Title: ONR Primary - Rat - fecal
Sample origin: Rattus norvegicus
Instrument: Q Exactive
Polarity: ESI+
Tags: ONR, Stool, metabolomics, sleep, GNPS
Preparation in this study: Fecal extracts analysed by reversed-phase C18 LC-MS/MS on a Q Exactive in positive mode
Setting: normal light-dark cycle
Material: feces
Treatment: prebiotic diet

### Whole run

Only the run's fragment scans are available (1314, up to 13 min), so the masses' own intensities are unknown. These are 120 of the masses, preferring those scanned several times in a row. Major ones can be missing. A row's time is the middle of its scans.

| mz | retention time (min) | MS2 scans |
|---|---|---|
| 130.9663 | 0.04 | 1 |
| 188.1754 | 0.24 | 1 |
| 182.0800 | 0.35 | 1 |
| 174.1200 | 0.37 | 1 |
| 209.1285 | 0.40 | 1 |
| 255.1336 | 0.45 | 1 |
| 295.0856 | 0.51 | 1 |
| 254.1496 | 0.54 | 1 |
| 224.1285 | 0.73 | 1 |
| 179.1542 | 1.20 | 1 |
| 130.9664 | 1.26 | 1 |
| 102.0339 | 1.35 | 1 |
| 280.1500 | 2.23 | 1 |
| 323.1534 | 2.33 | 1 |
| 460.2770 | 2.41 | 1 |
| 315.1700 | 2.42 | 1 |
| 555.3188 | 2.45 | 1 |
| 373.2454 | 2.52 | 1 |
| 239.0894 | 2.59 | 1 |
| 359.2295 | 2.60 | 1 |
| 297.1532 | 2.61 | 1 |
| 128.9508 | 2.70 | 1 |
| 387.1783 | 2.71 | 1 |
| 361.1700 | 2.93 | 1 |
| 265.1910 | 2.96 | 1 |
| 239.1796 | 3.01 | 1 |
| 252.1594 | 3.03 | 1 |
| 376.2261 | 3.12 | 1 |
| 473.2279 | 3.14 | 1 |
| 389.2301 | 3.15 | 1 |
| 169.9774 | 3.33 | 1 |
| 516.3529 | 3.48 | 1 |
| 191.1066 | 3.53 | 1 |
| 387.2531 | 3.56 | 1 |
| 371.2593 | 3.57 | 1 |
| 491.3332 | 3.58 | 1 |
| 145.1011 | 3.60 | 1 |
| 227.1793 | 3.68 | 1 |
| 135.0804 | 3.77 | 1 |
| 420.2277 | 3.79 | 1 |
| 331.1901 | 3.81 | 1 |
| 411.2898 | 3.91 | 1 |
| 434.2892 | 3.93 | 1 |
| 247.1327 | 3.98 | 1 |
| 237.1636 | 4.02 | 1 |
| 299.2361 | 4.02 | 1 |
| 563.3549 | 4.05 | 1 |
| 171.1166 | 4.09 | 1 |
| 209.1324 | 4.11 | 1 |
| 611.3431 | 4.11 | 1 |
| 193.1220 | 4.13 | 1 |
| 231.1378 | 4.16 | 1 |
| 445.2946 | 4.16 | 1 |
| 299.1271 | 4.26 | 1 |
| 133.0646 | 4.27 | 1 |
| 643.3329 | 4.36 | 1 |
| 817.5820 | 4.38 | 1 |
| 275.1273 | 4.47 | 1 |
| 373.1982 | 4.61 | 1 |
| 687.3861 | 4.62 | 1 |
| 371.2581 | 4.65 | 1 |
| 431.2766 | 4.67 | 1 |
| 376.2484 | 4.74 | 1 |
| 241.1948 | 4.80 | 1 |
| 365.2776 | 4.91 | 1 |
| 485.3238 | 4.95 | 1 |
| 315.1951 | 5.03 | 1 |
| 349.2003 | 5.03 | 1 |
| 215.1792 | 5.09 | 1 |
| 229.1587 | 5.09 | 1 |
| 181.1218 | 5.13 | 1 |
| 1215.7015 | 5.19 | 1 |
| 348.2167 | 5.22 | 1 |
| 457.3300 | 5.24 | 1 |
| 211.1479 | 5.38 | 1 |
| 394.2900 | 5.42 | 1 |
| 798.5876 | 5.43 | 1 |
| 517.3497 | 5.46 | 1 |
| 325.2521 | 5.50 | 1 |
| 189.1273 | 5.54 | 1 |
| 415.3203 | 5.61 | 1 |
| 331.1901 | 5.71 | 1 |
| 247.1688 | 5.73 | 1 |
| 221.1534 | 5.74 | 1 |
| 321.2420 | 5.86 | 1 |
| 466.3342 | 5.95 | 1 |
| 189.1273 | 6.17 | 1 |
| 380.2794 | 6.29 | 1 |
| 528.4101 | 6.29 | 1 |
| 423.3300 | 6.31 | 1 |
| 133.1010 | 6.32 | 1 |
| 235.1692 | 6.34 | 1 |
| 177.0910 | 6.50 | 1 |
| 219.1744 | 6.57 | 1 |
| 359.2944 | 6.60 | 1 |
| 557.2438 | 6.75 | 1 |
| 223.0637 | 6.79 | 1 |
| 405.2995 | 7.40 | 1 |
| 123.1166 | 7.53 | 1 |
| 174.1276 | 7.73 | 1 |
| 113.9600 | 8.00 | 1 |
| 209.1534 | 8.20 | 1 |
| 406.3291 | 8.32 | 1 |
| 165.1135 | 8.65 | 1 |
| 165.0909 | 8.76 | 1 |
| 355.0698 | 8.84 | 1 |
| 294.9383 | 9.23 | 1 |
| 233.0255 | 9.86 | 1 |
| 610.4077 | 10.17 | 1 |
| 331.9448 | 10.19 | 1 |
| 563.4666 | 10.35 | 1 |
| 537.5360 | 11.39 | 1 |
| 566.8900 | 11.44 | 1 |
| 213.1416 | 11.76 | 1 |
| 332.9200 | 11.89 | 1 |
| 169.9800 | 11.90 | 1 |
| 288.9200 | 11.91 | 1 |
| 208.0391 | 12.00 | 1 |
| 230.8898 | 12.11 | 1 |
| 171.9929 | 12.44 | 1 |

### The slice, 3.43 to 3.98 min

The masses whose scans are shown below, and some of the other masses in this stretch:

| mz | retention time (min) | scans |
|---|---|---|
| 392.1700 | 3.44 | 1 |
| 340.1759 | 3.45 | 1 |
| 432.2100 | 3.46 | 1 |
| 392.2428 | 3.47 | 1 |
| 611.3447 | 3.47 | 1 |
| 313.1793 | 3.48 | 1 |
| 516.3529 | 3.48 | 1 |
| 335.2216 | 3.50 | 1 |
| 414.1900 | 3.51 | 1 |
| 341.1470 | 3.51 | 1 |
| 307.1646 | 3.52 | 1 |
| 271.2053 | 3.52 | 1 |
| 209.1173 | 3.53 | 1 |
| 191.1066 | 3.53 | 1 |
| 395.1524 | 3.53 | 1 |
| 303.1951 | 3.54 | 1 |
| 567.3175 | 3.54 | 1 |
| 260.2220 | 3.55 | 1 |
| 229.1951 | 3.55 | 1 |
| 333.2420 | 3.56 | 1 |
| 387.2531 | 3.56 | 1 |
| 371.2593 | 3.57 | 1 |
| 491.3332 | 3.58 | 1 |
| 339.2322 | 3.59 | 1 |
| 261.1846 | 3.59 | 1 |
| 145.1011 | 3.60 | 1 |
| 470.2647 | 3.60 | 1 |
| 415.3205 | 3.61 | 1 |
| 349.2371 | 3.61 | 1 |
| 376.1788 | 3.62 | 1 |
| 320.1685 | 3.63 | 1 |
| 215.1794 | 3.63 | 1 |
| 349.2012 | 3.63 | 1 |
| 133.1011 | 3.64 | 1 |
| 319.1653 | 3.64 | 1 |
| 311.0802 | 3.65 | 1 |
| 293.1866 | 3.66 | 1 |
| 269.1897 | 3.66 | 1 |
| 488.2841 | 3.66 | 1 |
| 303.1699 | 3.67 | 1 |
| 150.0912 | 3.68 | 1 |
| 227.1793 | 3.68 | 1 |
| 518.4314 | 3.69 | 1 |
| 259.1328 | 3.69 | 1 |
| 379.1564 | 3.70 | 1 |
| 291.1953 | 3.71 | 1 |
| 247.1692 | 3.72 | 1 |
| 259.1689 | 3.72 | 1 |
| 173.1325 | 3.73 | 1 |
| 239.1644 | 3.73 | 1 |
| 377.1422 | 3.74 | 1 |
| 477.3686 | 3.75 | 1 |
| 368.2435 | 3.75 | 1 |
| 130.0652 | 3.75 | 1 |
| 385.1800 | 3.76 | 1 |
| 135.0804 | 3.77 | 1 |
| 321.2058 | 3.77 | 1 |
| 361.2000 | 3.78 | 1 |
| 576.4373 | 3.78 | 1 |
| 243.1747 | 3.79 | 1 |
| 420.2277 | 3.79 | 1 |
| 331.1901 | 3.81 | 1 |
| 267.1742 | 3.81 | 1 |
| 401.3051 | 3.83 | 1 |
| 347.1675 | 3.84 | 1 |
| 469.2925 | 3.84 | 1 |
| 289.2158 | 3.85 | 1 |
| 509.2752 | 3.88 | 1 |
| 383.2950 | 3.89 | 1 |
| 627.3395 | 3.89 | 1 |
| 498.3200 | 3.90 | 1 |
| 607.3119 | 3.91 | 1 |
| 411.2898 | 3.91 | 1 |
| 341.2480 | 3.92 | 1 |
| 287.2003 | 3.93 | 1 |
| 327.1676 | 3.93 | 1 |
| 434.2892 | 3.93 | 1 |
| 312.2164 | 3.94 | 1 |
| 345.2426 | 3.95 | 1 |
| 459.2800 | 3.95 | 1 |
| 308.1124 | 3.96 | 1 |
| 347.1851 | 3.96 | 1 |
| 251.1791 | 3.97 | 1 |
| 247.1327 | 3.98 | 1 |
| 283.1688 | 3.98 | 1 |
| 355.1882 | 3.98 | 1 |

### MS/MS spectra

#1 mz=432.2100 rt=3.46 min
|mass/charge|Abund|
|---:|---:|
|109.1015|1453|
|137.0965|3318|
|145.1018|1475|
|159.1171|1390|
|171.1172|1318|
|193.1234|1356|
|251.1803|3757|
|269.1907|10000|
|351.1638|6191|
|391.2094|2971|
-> Small ions: 171.1172 C13H15+, 159.1171 C12H15+, 145.1018 C11H13+, 137.0965 C9H13O+, 109.1015 C8H13+.

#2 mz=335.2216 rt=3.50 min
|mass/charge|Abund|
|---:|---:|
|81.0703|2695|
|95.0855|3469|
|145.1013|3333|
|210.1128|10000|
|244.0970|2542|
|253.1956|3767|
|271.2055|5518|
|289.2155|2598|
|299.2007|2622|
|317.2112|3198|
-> The ion is C20H31O4+.
Assigned peaks:
- 317.2112 C20H29O3+
- 299.2007 C20H27O2+
- 289.2155 C19H29O2+
- 271.2055 C19H27O+
- 253.1956 C19H25+
- 145.1013 C11H13+
- 95.0855 C7H11+
- 81.0703 C6H9+
Structure candidates for C20H30O4 [M+H]+, most likely first:
- 10% C=CC1(C)CC(O)C2(CCC3C(C)(C(=O)O)CCCC3(C)C2=O)C1
- 90% not listed

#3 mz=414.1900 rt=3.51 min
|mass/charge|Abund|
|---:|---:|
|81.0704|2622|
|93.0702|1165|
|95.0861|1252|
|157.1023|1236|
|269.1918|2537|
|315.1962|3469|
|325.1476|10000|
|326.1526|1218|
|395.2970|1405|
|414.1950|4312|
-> Small ions: 95.0861 C7H11+, 93.0702 C7H9+, 81.0704 C6H9+.

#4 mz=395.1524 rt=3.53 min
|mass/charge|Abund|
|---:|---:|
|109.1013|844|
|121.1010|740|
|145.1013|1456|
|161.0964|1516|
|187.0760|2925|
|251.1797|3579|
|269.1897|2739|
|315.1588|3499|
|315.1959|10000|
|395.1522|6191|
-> Best ion formula, uncertain: C20H27O6S+. Another ion of the same compound would help confirm this.
Assigned peaks:
- 395.1522 precursor
- 315.1959 C20H27O3+
- 315.1588 C19H23O4+
- 269.1897 C19H25O+
- 251.1797 C19H23+
- 187.0760 C12H11O2+
- 161.0964 C11H13O+
- 145.1013 C11H13+
- 121.1010 C9H13+
- 109.1013 C8H13+

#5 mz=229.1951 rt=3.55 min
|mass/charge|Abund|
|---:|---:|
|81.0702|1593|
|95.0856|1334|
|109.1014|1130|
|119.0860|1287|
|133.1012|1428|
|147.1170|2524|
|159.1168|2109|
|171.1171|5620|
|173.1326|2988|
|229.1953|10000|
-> Neutral losses: C4H8 to 173.1326. Small ions: 173.1326 C13H17+, 171.1171 C13H15+, 159.1168 C12H15+, 147.1170 C11H15+, 133.1012 C10H13+, 119.0860 C9H11+, 109.1014 C8H13+, 95.0856 C7H11+, 81.0702 C6H9+.

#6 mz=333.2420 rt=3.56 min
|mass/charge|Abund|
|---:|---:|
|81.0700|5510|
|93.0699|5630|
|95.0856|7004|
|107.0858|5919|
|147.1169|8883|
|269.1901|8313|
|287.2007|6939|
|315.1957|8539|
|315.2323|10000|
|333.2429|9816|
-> C21H33O3+; most likely C21H32O3 as [M+H]+. No structure assigned. Class: Steroids and steroid derivatives.
Assigned peaks:
- 333.2429 precursor
- 315.2323 C21H31O2+
- 287.2007 C19H27O2+
- 269.1901 C19H25O+
- 147.1169 C11H15+
- 107.0858 C8H11+
- 95.0856 C7H11+
- 93.0699 C7H9+
- 81.0700 C6H9+

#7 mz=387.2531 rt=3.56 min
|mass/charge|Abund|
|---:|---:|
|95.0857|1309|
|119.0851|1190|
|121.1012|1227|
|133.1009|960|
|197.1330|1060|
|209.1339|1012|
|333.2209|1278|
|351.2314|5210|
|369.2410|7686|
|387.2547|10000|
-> The ion is C24H35O4+. Class: Steroids and steroid derivatives.
Assigned peaks:
- 387.2547 precursor
- 351.2314 C24H31O2+
- 333.2209 C24H29O+
- 197.1330 C15H17+
- 133.1009 C10H13+
- 121.1012 C9H13+
- 119.0851 C9H11+
- 95.0857 C7H11+
Structure candidates, most likely first:
- 6% 3alpha-Hydroxy-12-oxo-5beta-chola-7,9(11)-dien-24-oic Acid, CC(CCC(=O)O)C1CCC2C3=CCC4CC(O)CCC4(C)C3=CC(=O)C21C as [M+H]+
- 4% 3a-7,12-diketo-cholanic-acid, CC(CCC(=O)O)C1CCC2C3C(=O)CC4CC(O)CCC4(C)C3CC(=O)C12C as [M+H-H2O]+
- 90% not listed

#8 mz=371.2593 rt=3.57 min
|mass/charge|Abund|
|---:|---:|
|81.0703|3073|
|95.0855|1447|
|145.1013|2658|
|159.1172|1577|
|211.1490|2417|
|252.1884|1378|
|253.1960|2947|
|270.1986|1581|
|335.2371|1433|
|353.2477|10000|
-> C24H35O3+; most likely C24H38O5 as [M+H-2H2O]+. No structure assigned. Class: Steroids and steroid derivatives.
Assigned peaks:
- 353.2477 C24H33O2+
- 335.2371 C24H31O+
- 270.1986 C19H26O+•
- 253.1960 C19H25+
- 252.1884 C19H24+•
- 211.1490 C16H19+
- 159.1172 C12H15+
- 145.1013 C11H13+
- 95.0855 C7H11+
- 81.0703 C6H9+
Structure candidates for C24H38O5 [M+H-2H2O]+, most likely first:
- 7% 3alpha,6beta,7beta-Trihydroxy-5beta-chol-22-en-24-oic Acid, CC(C=CC(=O)O)C1CCC2C3C(O)C(O)C4CC(O)CCC4(C)C3CCC12C
- 4% CC(CCC(=O)O)C1CCC2C3C(=CC(O)C12C)C1(C)CCC(O)CC1CC3O
- 89% not listed

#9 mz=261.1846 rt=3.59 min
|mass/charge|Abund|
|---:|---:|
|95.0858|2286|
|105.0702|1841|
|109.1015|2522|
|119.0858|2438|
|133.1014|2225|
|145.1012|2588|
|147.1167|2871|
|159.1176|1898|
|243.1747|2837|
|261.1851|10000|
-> The ion is C17H25O2+.
Assigned peaks:
- 261.1851 precursor
- 243.1747 C17H23O+
- 159.1176 C12H15+
- 147.1167 C11H15+
- 145.1012 C11H13+
- 133.1014 C10H13+
- 119.0858 C9H11+
- 109.1015 C8H13+
- 105.0702 C8H9+
- 95.0858 C7H11+

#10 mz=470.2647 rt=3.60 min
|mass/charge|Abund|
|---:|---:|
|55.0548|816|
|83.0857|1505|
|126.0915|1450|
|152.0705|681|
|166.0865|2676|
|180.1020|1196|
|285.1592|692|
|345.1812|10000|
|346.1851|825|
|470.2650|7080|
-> The ion is C26H36N3O5+. Possibly formed in the source.
Assigned peaks:
- 470.2650 precursor
- 345.1812 C19H25N2O4+
- 285.1592 C17H21N2O2+
- 180.1020 C10H14NO2+
- 166.0865 C9H12NO2+
- 152.0705 C8H10NO2+
- 126.0915 C7H12NO+
- 83.0857 C6H11+
- 55.0548 C4H7+

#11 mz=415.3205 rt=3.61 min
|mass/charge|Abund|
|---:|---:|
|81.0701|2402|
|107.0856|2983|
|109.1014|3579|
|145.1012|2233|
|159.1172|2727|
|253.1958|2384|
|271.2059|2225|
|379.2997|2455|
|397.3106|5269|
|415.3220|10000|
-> The ion is C27H43O3+. Class: Steroids and steroid derivatives.
Assigned peaks:
- 415.3220 precursor
- 397.3106 C27H41O2+
- 379.2997 C27H39O+
- 271.2059 C19H27O+
- 253.1958 C19H25+
- 159.1172 C12H15+
- 145.1012 C11H13+
- 109.1014 C8H13+
- 107.0856 C8H11+
- 81.0701 C6H9+

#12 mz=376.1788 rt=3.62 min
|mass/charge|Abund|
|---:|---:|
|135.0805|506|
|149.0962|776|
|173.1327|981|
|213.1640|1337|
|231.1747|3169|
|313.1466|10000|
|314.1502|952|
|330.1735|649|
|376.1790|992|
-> Formula candidates: C17H30NO6S+ 0.70; C20H27ClN3O2+ 0.27. Top candidate: [M+H]+ of C17H29NO6S. If C17H30NO6S+: fragment formulas: 330.1735 C16H28NO4S+, 313.1466 C16H25O4S+, 231.1747 C16H23O+, 213.1640 C16H21+, 173.1327 C13H17+, 149.0962 C10H13O+, 135.0805 C9H11O+.

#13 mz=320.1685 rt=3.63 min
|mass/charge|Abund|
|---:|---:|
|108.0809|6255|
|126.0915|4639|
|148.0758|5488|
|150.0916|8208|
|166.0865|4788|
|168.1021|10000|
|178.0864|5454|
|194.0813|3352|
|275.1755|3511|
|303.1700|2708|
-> Formula candidates: C18H26NO2S+ 0.09. Small ions: 150.0916 C9H12NO+, 126.0915 C7H12NO+, 108.0809 C7H10N+.

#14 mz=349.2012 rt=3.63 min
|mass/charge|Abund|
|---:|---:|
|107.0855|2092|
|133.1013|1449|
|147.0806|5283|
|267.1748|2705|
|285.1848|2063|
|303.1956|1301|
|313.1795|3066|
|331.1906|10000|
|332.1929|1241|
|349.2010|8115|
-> C20H29O5+; most likely C20H28O5 as [M+H]+. No structure assigned.
Assigned peaks:
- 349.2010 precursor
- 331.1906 C20H27O4+
- 313.1795 C20H25O3+
- 303.1956 C19H27O3+
- 285.1848 C19H25O2+
- 267.1748 C19H23O+
- 147.0806 C10H11O+
- 133.1013 C10H13+
- 107.0855 C8H11+

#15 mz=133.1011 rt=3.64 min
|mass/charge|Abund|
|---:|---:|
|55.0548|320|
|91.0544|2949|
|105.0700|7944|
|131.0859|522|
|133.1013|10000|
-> The ion is C10H13+.
Assigned peaks:
- 133.1013 precursor
- 105.0700 C8H9+
- 91.0544 C7H7+
- 55.0548 C4H7+

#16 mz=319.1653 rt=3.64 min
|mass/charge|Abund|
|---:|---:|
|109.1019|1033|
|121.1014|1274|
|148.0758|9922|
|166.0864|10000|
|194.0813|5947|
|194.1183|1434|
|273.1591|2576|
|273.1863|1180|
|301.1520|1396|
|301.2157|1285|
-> C17H23N2O4+; most likely C17H22N2O4 as [M+H]+. No structure assigned.
Assigned peaks:
- 273.1591 C16H21N2O2+
- 194.1183 C11H16NO2+
- 194.0813 C10H12NO3+
- 166.0864 C9H12NO2+
- 148.0758 C9H10NO+
- 121.1014 C9H13+
- 109.1019 C8H13+

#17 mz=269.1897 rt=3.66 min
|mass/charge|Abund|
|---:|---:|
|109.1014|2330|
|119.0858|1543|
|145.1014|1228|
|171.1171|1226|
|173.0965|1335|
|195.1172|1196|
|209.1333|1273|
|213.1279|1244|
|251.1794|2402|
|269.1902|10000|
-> The ion is C19H25O+.
Assigned peaks:
- 269.1902 precursor
- 251.1794 C19H23+
- 213.1279 C15H17O+
- 209.1333 C16H17+
- 195.1172 C15H15+
- 173.0965 C12H13O+
- 171.1171 C13H15+
- 145.1014 C11H13+
- 119.0858 C9H11+
- 109.1014 C8H13+

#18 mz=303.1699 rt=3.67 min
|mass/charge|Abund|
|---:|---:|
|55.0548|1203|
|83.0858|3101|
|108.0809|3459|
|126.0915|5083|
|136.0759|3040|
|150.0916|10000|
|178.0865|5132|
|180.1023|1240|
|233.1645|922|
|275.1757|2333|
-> The ion is C17H23N2O3+.
Assigned peaks:
- 275.1757 C16H23N2O2+
- 233.1645 C14H21N2O+
- 180.1023 C10H14NO2+
- 178.0865 C10H12NO2+
- 150.0916 C9H12NO+
- 136.0759 C8H10NO+
- 126.0915 C7H12NO+
- 108.0809 C7H10N+
- 83.0858 C6H11+
- 55.0548 C4H7+

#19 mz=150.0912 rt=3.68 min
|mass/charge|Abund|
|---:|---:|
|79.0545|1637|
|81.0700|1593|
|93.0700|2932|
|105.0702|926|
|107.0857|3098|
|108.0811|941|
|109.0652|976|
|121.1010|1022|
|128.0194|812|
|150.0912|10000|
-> The ion is C9H12NO+.
Assigned peaks:
- 150.0912 precursor
- 109.0652 C7H9O+
- 108.0811 C7H10N+
- 107.0857 C8H11+
- 105.0702 C8H9+
- 93.0700 C7H9+
- 81.0700 C6H9+
- 79.0545 C6H7+

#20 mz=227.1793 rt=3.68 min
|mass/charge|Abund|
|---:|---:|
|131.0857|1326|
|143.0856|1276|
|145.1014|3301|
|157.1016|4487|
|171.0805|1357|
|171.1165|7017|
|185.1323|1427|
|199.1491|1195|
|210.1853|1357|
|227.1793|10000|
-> The ion is C17H23+.
Assigned peaks:
- 227.1793 precursor
- 199.1491 C15H19+
- 185.1323 C14H17+
- 171.1165 C13H15+
- 157.1016 C12H13+
- 145.1014 C11H13+
- 143.0856 C11H11+
- 131.0857 C10H11+

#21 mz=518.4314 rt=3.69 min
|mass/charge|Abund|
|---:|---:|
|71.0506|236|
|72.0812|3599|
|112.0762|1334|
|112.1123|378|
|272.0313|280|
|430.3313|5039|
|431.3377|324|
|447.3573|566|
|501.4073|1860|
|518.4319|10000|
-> C31H56N3O3+; most likely C31H55N3O3 as [M+H]+. No structure assigned.
Assigned peaks:
- 518.4319 precursor
- 501.4073 C31H53N2O3+
- 447.3573 C27H47N2O3+
- 430.3313 C27H44NO3+
- 112.1123 C7H14N+
- 112.0762 C6H10NO+
- 72.0812 C4H10N+

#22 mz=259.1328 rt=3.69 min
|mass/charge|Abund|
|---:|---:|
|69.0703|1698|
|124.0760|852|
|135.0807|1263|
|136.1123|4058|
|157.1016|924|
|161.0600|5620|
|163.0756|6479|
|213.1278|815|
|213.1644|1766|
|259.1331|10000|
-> The ion is C16H19O3+.
Assigned peaks:
- 259.1331 precursor
- 213.1278 C15H17O+
- 163.0756 C10H11O2+
- 161.0600 C10H9O2+
- 157.1016 C12H13+
- 135.0807 C9H11O+
- 69.0703 C5H9+

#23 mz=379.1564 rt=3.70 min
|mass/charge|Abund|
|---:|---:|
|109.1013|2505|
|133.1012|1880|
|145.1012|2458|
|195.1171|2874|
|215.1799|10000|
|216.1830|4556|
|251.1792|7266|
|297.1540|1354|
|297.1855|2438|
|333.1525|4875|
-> Formula candidates: C20H27O5S+ 0.18. Neutral losses: CH2O2 to 333.1525. Small ions: 145.1012 C11H13+, 133.1012 C10H13+, 109.1013 C8H13+.

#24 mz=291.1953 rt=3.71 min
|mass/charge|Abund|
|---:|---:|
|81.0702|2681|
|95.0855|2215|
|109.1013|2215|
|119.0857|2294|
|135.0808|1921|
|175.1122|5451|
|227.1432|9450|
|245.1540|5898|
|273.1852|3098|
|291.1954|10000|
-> The ion is C18H27O3+.
Assigned peaks:
- 291.1954 precursor
- 273.1852 C18H25O2+
- 245.1540 C16H21O2+
- 227.1432 C16H19O+
- 175.1122 C12H15O+
- 135.0808 C9H11O+
- 119.0857 C9H11+
- 109.1013 C8H13+
- 95.0855 C7H11+
- 81.0702 C6H9+

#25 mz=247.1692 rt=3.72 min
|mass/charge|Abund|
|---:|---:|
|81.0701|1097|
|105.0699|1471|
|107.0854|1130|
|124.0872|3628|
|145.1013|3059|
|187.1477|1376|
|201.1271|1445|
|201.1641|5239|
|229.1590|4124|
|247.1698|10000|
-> The ion is C16H23O2+.
Assigned peaks:
- 247.1698 precursor
- 229.1590 C16H21O+
- 201.1641 C15H21+
- 201.1271 C14H17O+
- 187.1477 C14H19+
- 145.1013 C11H13+
- 107.0854 C8H11+
- 105.0699 C8H9+
- 81.0701 C6H9+

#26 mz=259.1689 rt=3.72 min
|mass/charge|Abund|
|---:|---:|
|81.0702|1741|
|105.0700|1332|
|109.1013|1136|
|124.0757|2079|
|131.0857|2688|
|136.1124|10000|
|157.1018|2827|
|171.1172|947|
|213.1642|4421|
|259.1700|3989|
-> C17H23O2+; most likely C17H22O2 as [M+H]+. No structure assigned.
Assigned peaks:
- 259.1700 precursor
- 213.1642 C16H21+
- 171.1172 C13H15+
- 157.1018 C12H13+
- 131.0857 C10H11+
- 109.1013 C8H13+
- 105.0700 C8H9+
- 81.0702 C6H9+
Structure candidates for C17H22O2 [M+H]+, most likely first:
- 15% CC1(C(=O)O)CCCC2(C)c3ccccc3CCC12
- 6% CC1(C)CCCC2(C(=O)O)c3ccccc3CCC12
- 4% CC1(C)CC2CCCCC2(C(=O)O)c2ccccc21
- 3% C=C1CCC2C(OC(=O)C23CC3C)C2C(=C)CCC12
- 72% not listed

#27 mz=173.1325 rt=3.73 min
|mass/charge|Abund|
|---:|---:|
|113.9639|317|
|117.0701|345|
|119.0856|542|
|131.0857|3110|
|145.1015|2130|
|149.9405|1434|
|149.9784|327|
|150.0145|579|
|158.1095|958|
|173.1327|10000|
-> The ion is C13H17+.
Assigned peaks:
- 173.1327 precursor
- 158.1095 C12H14+•
- 145.1015 C11H13+
- 131.0857 C10H11+
- 119.0856 C9H11+
- 117.0701 C9H9+

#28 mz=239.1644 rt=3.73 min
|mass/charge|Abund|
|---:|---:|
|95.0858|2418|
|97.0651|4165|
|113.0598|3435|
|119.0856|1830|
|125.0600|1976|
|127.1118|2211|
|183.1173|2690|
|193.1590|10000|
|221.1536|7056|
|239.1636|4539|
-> The ion is C14H23O3+.
Assigned peaks:
- 239.1636 precursor
- 221.1536 C14H21O2+
- 193.1590 C13H21O+
- 127.1118 C8H15O+
- 125.0600 C7H9O2+
- 119.0856 C9H11+
- 113.0598 C6H9O2+
- 97.0651 C6H9O+
- 95.0858 C7H11+
Structure candidates for C14H22O3 [M+H]+, most likely first:
- 7% 3,4-Dimethyl-5-pentyl-2-furanpropanoic acid, CCCCCc1oc(CCC(=O)O)c(C)c1C
- 93% not listed

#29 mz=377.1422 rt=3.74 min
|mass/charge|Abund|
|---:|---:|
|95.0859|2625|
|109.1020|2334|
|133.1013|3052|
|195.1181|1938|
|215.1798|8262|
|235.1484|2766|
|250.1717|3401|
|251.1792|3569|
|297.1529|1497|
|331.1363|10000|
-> Formula candidates: C20H25O5S+ 0.80. If C20H25O5S+: fragments: 331.1363 C19H23O3S+, 251.1792 C19H23+, 235.1484 C18H19+, 215.1798 C16H23+, 133.1013 C10H13+, 109.1020 C8H13+, 95.0859 C7H11+. Neutral losses: CH2O2 to 331.1363.

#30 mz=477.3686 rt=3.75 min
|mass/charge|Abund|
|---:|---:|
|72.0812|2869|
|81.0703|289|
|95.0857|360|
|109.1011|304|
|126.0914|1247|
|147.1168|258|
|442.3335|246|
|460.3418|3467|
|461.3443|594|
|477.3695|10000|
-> The ion is C28H49N2O4+. Class: Steroids and steroid derivatives.
Assigned peaks:
- 477.3695 precursor
- 460.3418 C28H46NO4+
- 442.3335 C28H44NO3+
- 147.1168 C11H15+
- 126.0914 C7H12NO+
- 109.1011 C8H13+
- 95.0857 C7H11+
- 81.0703 C6H9+
- 72.0812 C4H10N+

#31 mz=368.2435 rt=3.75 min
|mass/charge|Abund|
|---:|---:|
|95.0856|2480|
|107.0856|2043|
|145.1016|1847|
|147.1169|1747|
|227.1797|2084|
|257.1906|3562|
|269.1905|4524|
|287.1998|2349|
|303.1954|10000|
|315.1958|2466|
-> C20H34NO5+; most likely C20H30O5 as [M+NH4]+. No structure assigned.
Assigned peaks:
- 315.1958 C20H27O3+
- 303.1954 C19H27O3+
- 287.1998 C19H27O2+
- 269.1905 C19H25O+
- 257.1906 C18H25O+
- 227.1797 C17H23+
- 147.1169 C11H15+
- 145.1016 C11H13+
- 107.0856 C8H11+
- 95.0856 C7H11+

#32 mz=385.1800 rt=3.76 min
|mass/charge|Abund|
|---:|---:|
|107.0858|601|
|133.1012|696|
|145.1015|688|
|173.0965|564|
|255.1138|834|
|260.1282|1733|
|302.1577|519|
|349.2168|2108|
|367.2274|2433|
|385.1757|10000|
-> Small ions: 145.1015 C11H13+, 133.1012 C10H13+, 107.0858 C8H11+.

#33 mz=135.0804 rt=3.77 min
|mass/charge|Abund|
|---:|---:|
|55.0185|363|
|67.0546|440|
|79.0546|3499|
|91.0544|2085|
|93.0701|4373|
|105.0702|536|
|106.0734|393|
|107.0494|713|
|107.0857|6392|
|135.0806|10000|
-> The ion is C9H11O+.
Assigned peaks:
- 135.0806 precursor
- 107.0857 C8H11+
- 107.0494 C7H7O+
- 105.0702 C8H9+
- 93.0701 C7H9+
- 91.0544 C7H7+
- 79.0546 C6H7+
- 67.0546 C5H7+
- 55.0185 C3H3O+

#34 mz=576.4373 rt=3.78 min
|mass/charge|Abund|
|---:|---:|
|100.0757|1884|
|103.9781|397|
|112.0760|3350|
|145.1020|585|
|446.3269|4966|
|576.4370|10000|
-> Formula candidates: C33H58N3O5+ 0.49. Small ions: 145.1020 C11H13+, 112.0760 C6H10NO+, 100.0757 C5H10NO+.

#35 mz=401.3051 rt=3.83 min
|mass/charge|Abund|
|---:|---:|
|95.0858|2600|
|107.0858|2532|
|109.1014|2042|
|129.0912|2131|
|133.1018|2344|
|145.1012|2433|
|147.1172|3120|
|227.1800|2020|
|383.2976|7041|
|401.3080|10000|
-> Small ions: 147.1172 C11H15+, 145.1012 C11H13+, 133.1018 C10H13+, 129.0912 C7H13O2+, 109.1014 C8H13+, 107.0858 C8H11+, 95.0858 C7H11+.

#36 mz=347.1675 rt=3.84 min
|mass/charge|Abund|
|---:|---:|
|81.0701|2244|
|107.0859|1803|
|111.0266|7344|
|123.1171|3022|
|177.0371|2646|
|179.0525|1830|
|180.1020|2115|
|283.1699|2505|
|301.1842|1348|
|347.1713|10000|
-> Formula candidates: C20H27O3S+ 0.51. If C20H27O3S+: fragments: 283.1699 C19H23O2+, 179.0525 C10H11OS+, 177.0371 C10H9OS+, 123.1171 C9H15+, 111.0266 C6H7S+, 107.0859 C8H11+, 81.0701 C6H9+.

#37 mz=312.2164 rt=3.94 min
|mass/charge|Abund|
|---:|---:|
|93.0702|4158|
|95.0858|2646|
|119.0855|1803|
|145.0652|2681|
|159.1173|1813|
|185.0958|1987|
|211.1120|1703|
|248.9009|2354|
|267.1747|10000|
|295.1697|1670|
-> Best ion formula, uncertain: C17H30NO4+.

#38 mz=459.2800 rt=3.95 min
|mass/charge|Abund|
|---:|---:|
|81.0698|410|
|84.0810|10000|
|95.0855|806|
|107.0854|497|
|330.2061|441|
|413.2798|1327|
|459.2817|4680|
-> Small ions: 95.0855 C7H11+, 84.0810 C5H10N+.

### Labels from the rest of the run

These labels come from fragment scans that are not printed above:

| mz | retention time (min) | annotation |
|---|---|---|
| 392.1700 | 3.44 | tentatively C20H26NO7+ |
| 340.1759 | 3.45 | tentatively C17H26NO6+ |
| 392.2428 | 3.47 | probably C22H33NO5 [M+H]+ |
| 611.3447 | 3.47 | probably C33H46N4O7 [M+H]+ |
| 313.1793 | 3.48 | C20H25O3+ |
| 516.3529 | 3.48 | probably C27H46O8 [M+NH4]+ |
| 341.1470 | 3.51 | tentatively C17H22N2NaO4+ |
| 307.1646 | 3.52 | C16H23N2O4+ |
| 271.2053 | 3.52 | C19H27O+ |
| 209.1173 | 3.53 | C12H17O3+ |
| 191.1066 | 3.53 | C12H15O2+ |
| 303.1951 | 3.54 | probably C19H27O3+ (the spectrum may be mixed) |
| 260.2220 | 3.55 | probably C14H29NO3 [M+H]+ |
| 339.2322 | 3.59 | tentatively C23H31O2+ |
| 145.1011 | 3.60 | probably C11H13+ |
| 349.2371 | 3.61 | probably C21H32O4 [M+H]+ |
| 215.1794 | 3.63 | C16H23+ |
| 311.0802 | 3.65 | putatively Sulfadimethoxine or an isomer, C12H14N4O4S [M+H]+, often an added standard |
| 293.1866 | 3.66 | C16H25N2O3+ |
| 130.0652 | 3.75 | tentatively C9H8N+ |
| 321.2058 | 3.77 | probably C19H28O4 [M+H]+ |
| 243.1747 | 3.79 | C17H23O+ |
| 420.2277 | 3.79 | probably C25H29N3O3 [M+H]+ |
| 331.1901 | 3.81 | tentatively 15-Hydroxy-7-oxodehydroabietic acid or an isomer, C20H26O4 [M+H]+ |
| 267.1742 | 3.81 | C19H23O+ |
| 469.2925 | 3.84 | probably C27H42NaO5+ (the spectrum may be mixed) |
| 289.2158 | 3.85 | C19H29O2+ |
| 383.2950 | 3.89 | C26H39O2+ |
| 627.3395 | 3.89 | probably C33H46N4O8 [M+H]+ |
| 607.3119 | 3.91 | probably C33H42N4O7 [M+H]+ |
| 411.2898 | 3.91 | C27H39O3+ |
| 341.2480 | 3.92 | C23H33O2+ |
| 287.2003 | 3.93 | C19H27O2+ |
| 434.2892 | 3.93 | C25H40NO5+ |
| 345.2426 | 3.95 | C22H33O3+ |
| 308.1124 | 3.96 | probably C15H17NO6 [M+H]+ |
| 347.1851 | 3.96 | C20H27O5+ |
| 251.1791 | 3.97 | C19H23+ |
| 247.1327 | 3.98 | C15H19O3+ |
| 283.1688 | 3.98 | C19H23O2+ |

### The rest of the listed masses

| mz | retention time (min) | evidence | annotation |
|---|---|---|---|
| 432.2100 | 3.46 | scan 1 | unknown |
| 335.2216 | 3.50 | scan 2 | C20H31O4+ |
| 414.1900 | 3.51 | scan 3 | unknown |
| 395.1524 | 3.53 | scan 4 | tentatively C20H27O6S+ |
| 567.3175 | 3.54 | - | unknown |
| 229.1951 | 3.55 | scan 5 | unknown |
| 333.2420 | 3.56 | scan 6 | probably C21H32O3 [M+H]+ |
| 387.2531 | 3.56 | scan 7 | C24H35O4+ |
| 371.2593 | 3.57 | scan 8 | probably C24H38O5 [M+H-2H2O]+ |
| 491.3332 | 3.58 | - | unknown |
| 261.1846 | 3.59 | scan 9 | C17H25O2+ |
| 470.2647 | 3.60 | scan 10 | probably C26H36N3O5+ |
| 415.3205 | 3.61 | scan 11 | C27H43O3+ |
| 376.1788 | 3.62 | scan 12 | unknown |
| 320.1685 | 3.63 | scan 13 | unknown |
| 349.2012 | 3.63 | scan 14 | probably C20H28O5 [M+H]+ |
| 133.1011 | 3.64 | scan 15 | C10H13+ |
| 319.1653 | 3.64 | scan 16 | probably C17H22N2O4 [M+H]+ |
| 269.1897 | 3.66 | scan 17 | C19H25O+ |
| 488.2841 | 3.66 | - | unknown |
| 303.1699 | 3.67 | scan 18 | C17H23N2O3+ |
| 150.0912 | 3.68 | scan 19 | C9H12NO+ |
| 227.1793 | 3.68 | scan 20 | C17H23+ |
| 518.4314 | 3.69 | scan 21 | probably C31H55N3O3 [M+H]+ |
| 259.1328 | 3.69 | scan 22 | C16H19O3+ |
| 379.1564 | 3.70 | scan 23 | unknown |
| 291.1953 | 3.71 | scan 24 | C18H27O3+ |
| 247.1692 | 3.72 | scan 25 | C16H23O2+ |
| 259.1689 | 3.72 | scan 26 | probably C17H22O2 [M+H]+ |
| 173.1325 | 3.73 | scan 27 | C13H17+ |
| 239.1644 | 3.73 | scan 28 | C14H23O3+ |
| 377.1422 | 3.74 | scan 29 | unknown |
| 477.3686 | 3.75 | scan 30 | C28H49N2O4+ |
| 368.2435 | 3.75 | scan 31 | probably C20H30O5 [M+NH4]+ |
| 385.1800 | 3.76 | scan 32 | unknown |
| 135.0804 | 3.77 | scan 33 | C9H11O+ |
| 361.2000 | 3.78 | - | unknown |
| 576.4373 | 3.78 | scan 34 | unknown |
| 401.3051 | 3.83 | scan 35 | unknown |
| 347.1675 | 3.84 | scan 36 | unknown |
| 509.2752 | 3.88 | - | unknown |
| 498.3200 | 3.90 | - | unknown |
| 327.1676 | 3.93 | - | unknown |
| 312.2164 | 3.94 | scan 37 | tentatively C17H30NO4+ |
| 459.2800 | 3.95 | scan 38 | unknown |
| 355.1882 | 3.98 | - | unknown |